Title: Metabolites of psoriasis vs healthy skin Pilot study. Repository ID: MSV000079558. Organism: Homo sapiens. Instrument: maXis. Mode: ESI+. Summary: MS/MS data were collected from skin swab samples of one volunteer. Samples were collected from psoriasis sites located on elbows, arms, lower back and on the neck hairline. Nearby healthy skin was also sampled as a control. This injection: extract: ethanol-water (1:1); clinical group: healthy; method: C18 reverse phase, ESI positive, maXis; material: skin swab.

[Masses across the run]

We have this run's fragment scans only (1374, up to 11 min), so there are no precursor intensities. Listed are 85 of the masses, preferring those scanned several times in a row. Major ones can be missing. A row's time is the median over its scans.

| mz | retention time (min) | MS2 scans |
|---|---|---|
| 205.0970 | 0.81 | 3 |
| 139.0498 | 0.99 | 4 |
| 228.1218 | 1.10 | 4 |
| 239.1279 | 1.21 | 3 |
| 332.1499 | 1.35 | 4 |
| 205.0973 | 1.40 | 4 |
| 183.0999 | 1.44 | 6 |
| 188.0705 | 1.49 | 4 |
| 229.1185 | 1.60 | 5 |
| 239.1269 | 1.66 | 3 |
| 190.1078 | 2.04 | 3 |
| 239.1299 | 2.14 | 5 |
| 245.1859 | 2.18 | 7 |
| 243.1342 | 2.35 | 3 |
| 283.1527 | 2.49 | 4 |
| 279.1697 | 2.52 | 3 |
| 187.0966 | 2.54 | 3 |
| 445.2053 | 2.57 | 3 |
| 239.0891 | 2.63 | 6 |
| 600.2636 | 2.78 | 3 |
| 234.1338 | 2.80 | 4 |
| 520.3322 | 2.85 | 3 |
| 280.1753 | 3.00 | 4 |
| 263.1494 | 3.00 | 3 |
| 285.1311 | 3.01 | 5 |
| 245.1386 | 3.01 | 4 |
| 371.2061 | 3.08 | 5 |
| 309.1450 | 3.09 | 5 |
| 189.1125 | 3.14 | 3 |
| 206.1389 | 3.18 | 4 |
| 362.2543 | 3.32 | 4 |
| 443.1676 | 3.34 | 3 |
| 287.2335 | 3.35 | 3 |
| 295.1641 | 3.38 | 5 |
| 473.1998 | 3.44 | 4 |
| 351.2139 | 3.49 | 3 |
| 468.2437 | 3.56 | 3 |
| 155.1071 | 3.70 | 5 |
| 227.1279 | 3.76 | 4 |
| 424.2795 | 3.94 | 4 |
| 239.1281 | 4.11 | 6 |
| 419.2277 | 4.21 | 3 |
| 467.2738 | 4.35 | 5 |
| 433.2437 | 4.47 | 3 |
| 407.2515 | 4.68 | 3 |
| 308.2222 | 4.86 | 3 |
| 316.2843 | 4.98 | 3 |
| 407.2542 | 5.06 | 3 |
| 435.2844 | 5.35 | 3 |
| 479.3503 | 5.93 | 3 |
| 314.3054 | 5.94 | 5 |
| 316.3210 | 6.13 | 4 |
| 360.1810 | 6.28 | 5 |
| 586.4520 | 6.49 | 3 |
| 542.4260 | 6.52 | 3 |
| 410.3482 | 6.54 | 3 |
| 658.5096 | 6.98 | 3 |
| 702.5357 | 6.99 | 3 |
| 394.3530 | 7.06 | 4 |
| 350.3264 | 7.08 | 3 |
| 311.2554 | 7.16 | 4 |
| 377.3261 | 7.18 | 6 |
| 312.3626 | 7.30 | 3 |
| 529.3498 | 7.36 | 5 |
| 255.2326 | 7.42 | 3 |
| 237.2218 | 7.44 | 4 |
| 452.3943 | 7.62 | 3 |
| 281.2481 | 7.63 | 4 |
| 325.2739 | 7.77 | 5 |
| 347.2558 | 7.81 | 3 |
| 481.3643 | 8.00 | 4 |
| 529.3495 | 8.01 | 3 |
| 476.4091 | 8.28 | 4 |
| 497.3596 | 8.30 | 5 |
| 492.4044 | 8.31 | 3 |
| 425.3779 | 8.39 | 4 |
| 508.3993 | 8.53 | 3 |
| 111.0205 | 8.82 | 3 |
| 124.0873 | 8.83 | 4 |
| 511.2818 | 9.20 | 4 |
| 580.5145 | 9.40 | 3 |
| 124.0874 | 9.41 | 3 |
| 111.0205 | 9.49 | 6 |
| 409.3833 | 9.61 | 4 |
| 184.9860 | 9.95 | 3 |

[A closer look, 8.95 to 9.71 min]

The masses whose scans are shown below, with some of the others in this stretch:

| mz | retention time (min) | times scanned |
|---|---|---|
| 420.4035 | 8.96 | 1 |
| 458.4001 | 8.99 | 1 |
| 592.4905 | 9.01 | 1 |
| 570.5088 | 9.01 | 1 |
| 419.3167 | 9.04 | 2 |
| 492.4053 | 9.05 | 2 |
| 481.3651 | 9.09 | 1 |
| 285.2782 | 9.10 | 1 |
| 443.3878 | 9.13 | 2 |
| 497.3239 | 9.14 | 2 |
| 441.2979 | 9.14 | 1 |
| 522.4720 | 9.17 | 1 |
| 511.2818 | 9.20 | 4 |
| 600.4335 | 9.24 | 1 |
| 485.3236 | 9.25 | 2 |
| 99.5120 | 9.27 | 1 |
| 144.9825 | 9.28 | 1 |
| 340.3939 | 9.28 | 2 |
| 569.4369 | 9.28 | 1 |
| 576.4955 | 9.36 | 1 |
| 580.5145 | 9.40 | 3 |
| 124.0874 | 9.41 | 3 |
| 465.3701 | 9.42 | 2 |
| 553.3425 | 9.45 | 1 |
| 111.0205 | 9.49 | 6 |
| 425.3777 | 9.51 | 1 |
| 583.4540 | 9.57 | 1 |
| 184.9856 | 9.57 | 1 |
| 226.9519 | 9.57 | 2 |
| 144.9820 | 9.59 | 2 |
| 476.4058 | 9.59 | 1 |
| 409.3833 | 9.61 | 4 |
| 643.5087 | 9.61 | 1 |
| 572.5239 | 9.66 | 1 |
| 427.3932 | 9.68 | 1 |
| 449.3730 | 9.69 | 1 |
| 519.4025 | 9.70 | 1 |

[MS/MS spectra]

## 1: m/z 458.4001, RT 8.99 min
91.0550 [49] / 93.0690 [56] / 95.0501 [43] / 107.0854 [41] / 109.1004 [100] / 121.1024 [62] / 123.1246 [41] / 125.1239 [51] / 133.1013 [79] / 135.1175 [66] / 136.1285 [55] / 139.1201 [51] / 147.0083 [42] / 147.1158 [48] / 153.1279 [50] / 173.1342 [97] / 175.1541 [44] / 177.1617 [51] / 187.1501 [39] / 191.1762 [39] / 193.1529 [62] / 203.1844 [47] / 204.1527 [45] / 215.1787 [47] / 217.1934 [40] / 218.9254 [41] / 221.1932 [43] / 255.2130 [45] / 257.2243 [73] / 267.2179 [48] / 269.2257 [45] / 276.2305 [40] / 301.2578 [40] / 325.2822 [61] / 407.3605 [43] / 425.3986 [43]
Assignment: Assigned product ions: 133.1013 C10H13+, 109.1004 C8H13+. Tentative composition C30H52NO2+. Much of the strong signal is not assigned to this ion.

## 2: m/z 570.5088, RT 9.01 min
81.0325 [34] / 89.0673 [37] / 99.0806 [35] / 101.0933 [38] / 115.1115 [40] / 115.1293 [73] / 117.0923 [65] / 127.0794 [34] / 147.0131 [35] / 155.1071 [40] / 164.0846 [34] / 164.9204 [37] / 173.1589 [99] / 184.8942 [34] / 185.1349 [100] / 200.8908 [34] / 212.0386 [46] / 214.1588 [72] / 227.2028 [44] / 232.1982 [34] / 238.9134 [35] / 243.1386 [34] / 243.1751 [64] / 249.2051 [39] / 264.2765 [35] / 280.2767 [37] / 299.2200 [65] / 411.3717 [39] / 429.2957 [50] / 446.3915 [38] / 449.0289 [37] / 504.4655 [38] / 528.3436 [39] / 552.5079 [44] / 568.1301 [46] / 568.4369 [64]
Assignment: Tentative composition C34H68NO5+. A better scan would help confirm this. Much of the strong signal is not assigned to this ion.

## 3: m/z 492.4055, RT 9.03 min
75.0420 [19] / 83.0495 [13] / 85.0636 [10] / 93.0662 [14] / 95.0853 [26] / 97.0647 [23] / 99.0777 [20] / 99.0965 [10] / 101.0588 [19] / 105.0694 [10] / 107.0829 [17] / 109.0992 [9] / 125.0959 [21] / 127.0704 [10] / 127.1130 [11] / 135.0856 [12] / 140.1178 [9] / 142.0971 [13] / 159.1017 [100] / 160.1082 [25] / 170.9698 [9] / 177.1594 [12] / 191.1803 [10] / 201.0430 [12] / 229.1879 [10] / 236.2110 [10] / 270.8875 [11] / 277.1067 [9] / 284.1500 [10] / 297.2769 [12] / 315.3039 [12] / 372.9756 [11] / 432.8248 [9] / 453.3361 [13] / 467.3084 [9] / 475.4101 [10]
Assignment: Assigned ions: 159.1017 C8H15O3+, 125.0959 C8H13O+, 101.0588 C5H9O2+, 97.0647 C6H9O+, 95.0853 C7H11+, 83.0495 C5H7O+. Tentative composition C30H54NO4+.

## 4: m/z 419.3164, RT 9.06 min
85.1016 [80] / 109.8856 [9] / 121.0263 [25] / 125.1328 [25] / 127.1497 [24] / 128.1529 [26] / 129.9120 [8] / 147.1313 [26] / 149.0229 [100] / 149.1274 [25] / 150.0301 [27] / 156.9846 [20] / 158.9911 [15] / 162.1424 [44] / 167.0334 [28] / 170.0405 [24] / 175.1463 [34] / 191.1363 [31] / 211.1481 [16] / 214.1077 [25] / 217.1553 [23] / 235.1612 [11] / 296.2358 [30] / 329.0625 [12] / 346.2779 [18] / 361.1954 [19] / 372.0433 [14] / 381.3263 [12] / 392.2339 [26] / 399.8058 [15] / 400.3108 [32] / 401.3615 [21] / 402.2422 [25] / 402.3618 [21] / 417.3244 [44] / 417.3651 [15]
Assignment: Fragments: 211.1481 C16H19+, 167.0334 C8H7O4+, 149.0229 C8H5O3+, 125.1328 C9H17+, 85.1016 C6H13+. C26H43O4+; most likely C26H42O4 as [M+H]+. No structure assigned. Much of the strong signal is not assigned to this ion.

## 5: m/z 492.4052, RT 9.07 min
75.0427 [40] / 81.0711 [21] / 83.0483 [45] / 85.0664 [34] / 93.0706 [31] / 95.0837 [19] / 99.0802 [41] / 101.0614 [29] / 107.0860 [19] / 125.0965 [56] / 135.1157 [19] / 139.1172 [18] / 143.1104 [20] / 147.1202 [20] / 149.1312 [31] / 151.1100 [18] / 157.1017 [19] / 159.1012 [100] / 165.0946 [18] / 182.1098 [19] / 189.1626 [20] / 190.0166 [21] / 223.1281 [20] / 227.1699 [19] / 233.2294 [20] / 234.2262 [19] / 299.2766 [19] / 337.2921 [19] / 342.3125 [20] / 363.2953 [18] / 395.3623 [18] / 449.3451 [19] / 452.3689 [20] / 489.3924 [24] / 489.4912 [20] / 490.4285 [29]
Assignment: Fragments with one fitting formula: 157.1017 C12H13+, 125.0965 C8H13O+, 107.0860 C8H11+, 99.0802 C6H11O+. Formula: undetermined. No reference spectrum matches.

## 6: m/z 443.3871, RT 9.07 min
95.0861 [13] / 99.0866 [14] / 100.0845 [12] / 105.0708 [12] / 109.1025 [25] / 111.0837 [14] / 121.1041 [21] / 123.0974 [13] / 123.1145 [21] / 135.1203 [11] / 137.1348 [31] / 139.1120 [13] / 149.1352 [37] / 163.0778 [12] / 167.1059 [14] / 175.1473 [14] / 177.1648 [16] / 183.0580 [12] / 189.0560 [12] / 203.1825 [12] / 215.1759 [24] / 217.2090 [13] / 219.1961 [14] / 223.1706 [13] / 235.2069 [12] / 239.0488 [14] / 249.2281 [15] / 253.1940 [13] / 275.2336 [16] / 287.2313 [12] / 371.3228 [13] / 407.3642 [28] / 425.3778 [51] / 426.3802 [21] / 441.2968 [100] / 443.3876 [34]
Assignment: Neutral losses: 2 H2O to 407.3642. Tentative composition C30H51O2+. A better scan would help confirm this. Much of the strong signal is not assigned to this ion.

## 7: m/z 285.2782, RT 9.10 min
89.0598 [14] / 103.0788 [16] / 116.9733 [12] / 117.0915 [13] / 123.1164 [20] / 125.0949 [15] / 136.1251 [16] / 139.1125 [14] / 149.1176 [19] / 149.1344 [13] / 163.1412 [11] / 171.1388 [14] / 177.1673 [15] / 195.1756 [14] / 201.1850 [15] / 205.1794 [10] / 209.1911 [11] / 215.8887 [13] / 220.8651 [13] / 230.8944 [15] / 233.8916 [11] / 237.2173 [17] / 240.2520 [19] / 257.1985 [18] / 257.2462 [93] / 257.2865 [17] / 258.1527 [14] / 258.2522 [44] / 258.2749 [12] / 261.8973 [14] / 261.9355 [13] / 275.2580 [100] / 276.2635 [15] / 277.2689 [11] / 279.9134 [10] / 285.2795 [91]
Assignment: Neutral losses: C2H4 to 257.2462. Fragments with one fitting formula: 117.0915 C6H13O2+, 89.0598 C4H9O2+. Formula: undetermined. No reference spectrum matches.

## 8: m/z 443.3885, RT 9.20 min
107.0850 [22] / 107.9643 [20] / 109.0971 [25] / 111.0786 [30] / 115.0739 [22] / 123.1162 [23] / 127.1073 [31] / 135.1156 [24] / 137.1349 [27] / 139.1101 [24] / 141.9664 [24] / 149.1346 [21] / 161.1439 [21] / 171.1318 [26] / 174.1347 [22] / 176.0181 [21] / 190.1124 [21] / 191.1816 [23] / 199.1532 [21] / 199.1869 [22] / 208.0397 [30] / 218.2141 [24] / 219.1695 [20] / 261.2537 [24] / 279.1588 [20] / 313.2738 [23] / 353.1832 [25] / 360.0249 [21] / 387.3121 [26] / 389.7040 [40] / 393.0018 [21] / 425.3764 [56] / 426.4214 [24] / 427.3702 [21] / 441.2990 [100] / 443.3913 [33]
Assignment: Neutral losses: H2O to 425.3764. Fragment formulas: 425.3764 C30H49O+, 123.1162 C9H15+, 107.0850 C8H11+. Tentative composition C30H51O2+. Much of the strong signal is not assigned to this ion.

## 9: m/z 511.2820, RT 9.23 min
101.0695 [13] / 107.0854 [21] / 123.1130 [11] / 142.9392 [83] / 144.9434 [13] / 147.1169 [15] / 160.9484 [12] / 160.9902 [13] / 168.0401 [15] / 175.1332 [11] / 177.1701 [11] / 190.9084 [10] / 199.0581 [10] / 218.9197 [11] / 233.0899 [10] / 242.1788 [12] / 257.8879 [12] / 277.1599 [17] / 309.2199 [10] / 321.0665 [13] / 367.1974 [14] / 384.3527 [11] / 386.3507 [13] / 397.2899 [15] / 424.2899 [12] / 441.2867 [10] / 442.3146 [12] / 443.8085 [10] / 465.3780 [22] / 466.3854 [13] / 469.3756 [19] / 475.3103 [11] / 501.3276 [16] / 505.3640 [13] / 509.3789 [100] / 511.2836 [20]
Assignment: Fragments with one fitting formula: 168.0401 C6H6N3O3+, 147.1169 C11H15+, 107.0854 C8H11+. Formula: undetermined. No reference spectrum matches.

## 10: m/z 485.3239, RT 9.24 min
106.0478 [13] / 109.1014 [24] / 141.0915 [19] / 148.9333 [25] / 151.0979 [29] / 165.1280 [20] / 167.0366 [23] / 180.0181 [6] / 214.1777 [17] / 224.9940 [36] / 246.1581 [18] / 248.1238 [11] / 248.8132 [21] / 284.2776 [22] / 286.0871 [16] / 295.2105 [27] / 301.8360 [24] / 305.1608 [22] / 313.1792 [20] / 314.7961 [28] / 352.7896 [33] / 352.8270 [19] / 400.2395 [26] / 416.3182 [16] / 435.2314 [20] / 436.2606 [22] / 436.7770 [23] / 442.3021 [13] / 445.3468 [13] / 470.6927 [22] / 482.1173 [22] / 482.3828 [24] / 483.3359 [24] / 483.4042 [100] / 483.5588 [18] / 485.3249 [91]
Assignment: Fragments with one fitting formula: 165.1280 C11H17O+, 151.0979 C7H11N4+, 141.0915 C8H13O2+, 109.1014 C8H13+. Formula: undetermined. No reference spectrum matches.

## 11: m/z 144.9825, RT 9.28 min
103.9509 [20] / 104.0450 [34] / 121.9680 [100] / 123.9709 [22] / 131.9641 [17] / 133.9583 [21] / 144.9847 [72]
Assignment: Likely iron adduct ion: FeC3H7NO2+. A better scan would help confirm this.

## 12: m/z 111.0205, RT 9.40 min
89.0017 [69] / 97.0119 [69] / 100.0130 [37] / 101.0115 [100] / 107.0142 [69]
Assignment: Tentative composition C2H8O3P+. A better scan would help confirm this. Much of the strong signal is not assigned to this ion.

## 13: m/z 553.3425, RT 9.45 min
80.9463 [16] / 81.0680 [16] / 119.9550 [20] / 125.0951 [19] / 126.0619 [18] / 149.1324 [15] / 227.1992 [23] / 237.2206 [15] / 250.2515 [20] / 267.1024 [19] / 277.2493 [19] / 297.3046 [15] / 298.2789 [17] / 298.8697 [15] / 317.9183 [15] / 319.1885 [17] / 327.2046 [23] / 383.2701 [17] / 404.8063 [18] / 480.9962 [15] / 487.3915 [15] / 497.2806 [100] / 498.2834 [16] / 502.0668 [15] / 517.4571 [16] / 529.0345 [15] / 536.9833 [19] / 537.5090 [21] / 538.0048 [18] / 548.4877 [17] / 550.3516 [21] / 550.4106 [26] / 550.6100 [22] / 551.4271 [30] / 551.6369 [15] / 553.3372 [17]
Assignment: Neutral losses: C4H8 to 497.2806. Fragments with one fitting formula: 149.1324 C11H17+. Formula: undetermined. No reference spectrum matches.

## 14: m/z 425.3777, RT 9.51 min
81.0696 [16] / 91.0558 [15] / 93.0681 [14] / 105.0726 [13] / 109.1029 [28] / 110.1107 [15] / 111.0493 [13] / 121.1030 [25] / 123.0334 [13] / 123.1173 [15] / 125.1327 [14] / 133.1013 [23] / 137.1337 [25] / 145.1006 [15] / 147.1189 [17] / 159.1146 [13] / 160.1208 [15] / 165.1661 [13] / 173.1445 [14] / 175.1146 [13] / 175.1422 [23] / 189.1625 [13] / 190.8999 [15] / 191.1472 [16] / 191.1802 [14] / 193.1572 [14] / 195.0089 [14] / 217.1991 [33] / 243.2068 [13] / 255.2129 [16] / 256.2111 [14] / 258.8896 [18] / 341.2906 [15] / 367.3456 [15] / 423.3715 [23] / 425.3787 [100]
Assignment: Tentative composition C30H49O+. Much of the strong signal is not assigned to this ion.

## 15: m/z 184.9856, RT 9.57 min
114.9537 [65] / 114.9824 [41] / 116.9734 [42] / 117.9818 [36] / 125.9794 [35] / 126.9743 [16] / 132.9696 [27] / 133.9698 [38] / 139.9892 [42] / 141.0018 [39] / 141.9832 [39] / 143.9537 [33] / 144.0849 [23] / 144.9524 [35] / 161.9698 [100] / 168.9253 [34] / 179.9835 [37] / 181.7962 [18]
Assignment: Reads as inorganic or metal-containing ion.

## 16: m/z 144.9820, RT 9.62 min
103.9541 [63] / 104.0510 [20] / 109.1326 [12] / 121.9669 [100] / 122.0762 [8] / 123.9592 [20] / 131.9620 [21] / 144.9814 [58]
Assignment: Reads as inorganic or metal-containing ion.

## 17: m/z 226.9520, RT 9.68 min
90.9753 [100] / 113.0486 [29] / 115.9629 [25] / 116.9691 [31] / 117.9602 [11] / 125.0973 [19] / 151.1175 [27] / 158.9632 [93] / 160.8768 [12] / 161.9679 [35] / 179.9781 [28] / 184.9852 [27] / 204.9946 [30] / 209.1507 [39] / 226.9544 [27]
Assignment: Reads as salt cluster ion.

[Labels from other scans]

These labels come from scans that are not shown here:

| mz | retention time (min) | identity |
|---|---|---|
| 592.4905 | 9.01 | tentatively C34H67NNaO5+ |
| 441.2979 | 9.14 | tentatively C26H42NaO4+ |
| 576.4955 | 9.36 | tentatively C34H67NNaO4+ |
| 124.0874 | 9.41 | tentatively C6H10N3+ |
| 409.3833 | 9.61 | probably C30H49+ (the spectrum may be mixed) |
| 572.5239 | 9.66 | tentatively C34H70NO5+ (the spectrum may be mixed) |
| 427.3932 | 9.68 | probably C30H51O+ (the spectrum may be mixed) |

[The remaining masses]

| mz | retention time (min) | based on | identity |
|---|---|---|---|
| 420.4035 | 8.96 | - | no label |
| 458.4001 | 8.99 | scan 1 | tentatively C30H52NO2+ (the spectrum may be mixed) |
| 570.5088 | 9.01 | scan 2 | tentatively C34H68NO5+ (the spectrum may be mixed) |
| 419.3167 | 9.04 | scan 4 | probably C26H42O4 [M+H]+ (the spectrum may be mixed) |
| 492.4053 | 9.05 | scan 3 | tentatively C30H54NO4+ |
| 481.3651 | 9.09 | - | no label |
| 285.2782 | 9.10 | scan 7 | no label |
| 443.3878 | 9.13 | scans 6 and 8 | tentatively C30H51O2+ (the spectrum may be mixed) |
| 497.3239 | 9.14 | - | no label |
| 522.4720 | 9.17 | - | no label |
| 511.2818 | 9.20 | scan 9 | no label |
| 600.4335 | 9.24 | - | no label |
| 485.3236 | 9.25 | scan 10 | no label |
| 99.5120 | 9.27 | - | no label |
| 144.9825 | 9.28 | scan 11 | probably an iron adduct ion |
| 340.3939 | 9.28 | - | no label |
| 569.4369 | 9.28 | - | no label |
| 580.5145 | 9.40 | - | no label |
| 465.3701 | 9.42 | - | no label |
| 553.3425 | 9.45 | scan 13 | no label |
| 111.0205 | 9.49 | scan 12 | tentatively C2H8O3P+ (the spectrum may be mixed) |
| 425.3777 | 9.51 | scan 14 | tentatively C30H49O+ (the spectrum may be mixed) |
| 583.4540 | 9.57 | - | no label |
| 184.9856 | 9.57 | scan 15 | probably an inorganic or metal-containing ion |
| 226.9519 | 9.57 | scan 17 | probably a salt cluster ion |
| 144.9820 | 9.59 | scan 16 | probably an inorganic or metal-containing ion |
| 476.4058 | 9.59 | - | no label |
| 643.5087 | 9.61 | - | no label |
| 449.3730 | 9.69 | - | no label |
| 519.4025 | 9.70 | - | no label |